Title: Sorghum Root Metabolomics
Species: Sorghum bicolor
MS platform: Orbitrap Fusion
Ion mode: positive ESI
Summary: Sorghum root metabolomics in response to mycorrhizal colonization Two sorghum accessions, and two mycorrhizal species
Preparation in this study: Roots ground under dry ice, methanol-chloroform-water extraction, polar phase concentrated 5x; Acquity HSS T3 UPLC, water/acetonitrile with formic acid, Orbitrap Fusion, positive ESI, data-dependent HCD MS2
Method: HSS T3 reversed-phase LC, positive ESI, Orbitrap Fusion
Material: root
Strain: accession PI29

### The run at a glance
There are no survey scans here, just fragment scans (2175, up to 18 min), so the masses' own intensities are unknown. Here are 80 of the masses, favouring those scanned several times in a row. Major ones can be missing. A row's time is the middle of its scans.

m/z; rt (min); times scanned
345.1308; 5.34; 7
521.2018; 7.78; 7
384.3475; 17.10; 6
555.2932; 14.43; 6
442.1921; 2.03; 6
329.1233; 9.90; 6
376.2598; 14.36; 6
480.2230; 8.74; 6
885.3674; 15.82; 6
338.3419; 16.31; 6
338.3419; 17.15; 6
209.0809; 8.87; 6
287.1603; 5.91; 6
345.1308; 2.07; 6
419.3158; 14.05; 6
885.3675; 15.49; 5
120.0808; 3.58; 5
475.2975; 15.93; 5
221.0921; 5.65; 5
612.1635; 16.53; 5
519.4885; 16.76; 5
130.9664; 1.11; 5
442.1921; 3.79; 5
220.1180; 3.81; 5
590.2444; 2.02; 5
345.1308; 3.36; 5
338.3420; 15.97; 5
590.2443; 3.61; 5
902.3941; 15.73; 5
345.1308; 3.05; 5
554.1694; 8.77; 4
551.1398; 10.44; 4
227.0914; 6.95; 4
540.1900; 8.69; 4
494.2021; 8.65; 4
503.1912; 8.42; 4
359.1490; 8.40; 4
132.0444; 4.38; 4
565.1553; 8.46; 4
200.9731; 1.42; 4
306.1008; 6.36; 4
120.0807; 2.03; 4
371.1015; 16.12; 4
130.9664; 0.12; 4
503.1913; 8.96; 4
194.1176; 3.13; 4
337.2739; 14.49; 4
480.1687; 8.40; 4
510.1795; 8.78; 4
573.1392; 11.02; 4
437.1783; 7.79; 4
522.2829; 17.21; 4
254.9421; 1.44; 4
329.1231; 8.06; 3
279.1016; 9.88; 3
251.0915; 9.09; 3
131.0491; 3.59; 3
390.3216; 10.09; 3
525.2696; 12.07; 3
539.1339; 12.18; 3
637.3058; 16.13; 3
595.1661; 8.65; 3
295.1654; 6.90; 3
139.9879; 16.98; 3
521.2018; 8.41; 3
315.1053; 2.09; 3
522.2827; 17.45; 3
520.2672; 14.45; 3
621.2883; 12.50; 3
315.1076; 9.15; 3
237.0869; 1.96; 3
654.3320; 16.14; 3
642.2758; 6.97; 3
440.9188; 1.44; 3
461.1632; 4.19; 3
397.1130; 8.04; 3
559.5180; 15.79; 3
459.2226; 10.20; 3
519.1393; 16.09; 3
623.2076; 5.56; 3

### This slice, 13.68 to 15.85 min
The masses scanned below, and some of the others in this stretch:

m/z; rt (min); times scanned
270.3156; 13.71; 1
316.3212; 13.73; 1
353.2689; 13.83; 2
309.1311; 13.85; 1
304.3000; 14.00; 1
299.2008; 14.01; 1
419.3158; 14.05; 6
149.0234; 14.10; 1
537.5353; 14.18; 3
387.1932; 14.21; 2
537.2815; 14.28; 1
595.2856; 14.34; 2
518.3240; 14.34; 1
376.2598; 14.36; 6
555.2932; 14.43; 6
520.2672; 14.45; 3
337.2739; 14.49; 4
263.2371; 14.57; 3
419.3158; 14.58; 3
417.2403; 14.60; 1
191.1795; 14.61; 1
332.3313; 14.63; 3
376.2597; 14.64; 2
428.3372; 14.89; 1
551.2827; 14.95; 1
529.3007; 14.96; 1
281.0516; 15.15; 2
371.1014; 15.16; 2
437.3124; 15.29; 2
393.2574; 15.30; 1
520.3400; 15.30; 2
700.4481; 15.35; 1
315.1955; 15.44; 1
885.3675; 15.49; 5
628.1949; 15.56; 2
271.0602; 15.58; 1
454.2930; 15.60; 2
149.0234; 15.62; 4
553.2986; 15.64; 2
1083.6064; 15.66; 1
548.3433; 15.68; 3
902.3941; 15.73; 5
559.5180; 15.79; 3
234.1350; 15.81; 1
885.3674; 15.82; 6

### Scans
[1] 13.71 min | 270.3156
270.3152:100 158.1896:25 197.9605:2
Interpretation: The ion is C18H40N+. This scan alone may not settle the call. Estimated probability 0.98.
Assigned peaks: 158.1896 C10H24N+ | 270.3152 C18H40N+ (precursor)

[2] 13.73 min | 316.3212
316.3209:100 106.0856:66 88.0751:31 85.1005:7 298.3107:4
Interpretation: The ion is C19H42NO2+. Estimated probability 1.00.
Assigned peaks: 85.1005 C6H13+ | 316.3209 C19H42NO2+ (precursor)

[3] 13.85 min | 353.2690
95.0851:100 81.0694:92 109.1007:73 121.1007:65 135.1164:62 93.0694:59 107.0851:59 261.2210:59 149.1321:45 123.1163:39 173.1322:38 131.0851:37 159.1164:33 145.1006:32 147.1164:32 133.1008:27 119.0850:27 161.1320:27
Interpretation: [M+H]+ of MG 18:3, C21H36O4. Estimated probability 0.92.
Assigned peaks: 81.0694 C6H9+ | 93.0694 C7H9+ | 95.0851 C7H11+ | 107.0851 C8H11+ | 109.1007 C8H13+ | 119.0850 C9H11+ | 121.1007 C9H13+ | 123.1163 C9H15+ | 131.0851 C10H11+ | 133.1008 C10H13+ | 135.1164 C10H15+ | 145.1006 C11H13+ | 147.1164 C11H15+ | 149.1321 C11H17+ | 159.1164 C12H15+ | 161.1320 C12H17+ | 173.1322 C13H17+ | 261.2210 C18H29O+ loss of C3H8O3

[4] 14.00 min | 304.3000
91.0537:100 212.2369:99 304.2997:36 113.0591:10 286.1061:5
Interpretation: Benzododecinium, CCCCCCCCCCCC[N+](C)(C)Cc1ccccc1 or a close isomer (C21H38N, [M]+). Estimated probability 0.97.
Assigned peaks: 91.0537 C7H7+ | 212.2369 C14H30N+ loss of C7H8 | 304.2997 C21H38N+ (precursor)

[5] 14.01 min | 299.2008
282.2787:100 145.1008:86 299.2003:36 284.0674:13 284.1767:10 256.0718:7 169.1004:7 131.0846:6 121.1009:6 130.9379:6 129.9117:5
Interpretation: Fragments with one fitting formula: 169.1004 C13H13+, 145.1008 C11H13+, 131.0846 C10H11+, 121.1009 C9H13+.

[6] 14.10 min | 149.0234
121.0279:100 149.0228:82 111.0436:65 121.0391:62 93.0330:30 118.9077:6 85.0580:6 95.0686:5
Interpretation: The ion is C8H5O3+. This scan alone may not settle the call. Estimated probability 0.98.
Assigned peaks: 93.0330 C6H5O+ loss of C2O2 | 121.0279 C7H5O2+ loss of CO | 149.0228 C8H5O3+ (precursor)

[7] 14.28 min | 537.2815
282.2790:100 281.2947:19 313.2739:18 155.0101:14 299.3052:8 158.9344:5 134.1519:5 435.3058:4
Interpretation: Best ion formula, uncertain: C25H46O10P+. This ion alone may not settle the call. Some main peaks are unassigned, so the spectrum may be mixed.

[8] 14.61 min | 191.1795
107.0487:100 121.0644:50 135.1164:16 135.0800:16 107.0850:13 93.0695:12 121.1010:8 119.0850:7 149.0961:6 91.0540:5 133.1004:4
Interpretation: Best ion formula, uncertain: C14H23+. The call may need more than this one scan. Some main peaks are unassigned, so the spectrum may be mixed.

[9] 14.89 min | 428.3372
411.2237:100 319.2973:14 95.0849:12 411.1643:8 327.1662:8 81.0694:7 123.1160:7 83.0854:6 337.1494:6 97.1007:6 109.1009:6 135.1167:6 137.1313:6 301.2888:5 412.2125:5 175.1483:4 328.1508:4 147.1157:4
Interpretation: Best ion formula, uncertain: C24H46NO5+. Some main peaks are unassigned, so the spectrum may be mixed.

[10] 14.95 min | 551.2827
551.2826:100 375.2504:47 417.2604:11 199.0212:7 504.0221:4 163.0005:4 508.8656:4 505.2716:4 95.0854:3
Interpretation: Ion C27H44NaO10+, likely [M+Na]+ of C27H44O10; structure open.

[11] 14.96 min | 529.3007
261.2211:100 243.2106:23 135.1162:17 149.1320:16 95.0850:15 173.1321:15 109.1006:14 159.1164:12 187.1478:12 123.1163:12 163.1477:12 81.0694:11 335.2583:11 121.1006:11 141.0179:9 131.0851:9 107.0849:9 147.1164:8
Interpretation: Comes out with scan 10, and the two masses fit one molecule, C27H44O10, as [M+Na]+ there and [M+H]+ here. That would make the ion C27H45O10+.
Assigned peaks: 81.0694 C6H9+ | 95.0850 C7H11+ | 107.0849 C8H11+ | 109.1006 C8H13+ | 121.1006 C9H13+ | 123.1163 C9H15+ | 131.0851 C10H11+ | 135.1162 C10H15+ | 141.0179 C6H5O4+ | 147.1164 C11H15+ | 149.1320 C11H17+ | 159.1164 C12H15+ | 163.1477 C12H19+ | 173.1321 C13H17+ | 187.1478 C14H19+ | 243.2106 C18H27+ | 261.2211 C18H29O+

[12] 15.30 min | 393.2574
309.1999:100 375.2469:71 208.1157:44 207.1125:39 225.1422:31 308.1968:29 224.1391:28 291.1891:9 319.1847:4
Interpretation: The ion is C21H34N3O4+. The selected precursor is its M+1 isotope peak.

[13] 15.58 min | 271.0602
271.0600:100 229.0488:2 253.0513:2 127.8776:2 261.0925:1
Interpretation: The ion is C15H11O5+.

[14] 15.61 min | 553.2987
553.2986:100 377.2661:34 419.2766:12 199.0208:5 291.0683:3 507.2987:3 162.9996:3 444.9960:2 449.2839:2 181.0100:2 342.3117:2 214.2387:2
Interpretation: Ion C27H46NaO10+, likely [M+Na]+ of C27H46O10; structure open.

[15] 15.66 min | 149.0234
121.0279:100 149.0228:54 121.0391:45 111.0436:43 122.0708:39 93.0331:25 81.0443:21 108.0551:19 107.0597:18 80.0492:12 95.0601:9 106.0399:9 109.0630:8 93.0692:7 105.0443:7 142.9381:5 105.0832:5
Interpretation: The ion is C8H5O3+.

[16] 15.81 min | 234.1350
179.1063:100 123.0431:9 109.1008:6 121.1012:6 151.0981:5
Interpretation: Fragments with one fitting formula: 109.1008 C8H13+.

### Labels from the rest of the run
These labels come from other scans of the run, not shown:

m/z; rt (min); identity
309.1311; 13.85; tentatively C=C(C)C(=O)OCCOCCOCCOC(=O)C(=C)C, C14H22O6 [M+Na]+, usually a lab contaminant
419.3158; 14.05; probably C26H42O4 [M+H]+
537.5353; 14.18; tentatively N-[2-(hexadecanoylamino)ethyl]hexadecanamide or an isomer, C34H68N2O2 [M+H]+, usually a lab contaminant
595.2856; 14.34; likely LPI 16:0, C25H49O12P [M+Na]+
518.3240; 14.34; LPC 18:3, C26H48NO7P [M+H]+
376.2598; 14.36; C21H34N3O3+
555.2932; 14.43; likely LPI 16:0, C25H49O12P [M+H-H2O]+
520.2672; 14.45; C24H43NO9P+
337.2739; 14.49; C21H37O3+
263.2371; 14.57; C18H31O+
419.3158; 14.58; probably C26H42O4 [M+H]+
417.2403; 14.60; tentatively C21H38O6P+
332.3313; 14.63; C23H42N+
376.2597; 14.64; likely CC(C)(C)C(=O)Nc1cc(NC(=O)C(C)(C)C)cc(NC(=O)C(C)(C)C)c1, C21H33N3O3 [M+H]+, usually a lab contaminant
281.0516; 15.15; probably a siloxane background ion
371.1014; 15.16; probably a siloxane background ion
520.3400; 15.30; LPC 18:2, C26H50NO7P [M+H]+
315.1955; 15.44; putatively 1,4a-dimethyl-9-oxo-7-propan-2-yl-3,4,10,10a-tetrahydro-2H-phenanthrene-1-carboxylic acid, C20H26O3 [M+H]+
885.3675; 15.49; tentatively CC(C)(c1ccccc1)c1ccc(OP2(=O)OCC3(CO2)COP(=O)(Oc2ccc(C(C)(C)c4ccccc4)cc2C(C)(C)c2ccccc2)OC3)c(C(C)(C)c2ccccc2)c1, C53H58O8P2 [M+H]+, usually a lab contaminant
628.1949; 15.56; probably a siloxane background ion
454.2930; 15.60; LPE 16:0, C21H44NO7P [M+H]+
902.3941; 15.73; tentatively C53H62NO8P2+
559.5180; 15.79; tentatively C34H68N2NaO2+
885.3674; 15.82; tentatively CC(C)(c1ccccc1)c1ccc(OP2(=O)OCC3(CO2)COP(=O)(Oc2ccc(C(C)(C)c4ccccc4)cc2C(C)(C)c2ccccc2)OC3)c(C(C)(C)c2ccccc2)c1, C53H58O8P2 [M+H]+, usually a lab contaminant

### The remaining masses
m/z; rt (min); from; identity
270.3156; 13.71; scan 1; probably C18H40N+
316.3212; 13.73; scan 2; C19H42NO2+
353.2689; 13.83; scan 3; MG 18:3, C21H36O4 [M+H]+
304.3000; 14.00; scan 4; Benzododecinium or an isomer, C21H38N [M]+, usually a lab contaminant
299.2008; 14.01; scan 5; unlabelled
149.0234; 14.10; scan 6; probably C8H5O3+
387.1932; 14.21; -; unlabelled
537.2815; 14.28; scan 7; tentatively C25H46O10P+ (the spectrum may be mixed)
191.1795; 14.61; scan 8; tentatively C14H23+ (the spectrum may be mixed)
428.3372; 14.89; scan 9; tentatively C24H46NO5+ (the spectrum may be mixed)
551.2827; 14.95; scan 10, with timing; probably [M+Na]+ of the molecule that gives 529.3007 (C27H44O10)
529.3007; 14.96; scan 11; probably C27H44O10 [M+H]+
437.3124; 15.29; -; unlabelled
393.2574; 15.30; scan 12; perhaps an isotope peak of C21H34N3O4+
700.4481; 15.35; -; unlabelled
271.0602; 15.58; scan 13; probably C15H11O5+
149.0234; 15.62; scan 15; probably C8H5O3+
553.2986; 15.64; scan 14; probably C27H46O10 [M+Na]+
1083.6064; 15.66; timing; probably [2M+Na]+ of the molecule that gives 553.2986 (C27H46O10)
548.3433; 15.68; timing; probably [M+NH4]+ of the molecule that gives 553.2986 (C27H46O10)
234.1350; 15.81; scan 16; unlabelled

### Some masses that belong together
- At 14.96 min, 2 masses probably come from one molecule, C27H44O10: 529.3007 [M+H]+ and 551.2827 [M+Na]+.
- At 15.64 min, 3 masses probably come from one molecule, C27H46O10: 553.2986 [M+Na]+, 548.3433 [M+NH4]+ and 1083.6064 [2M+Na]+.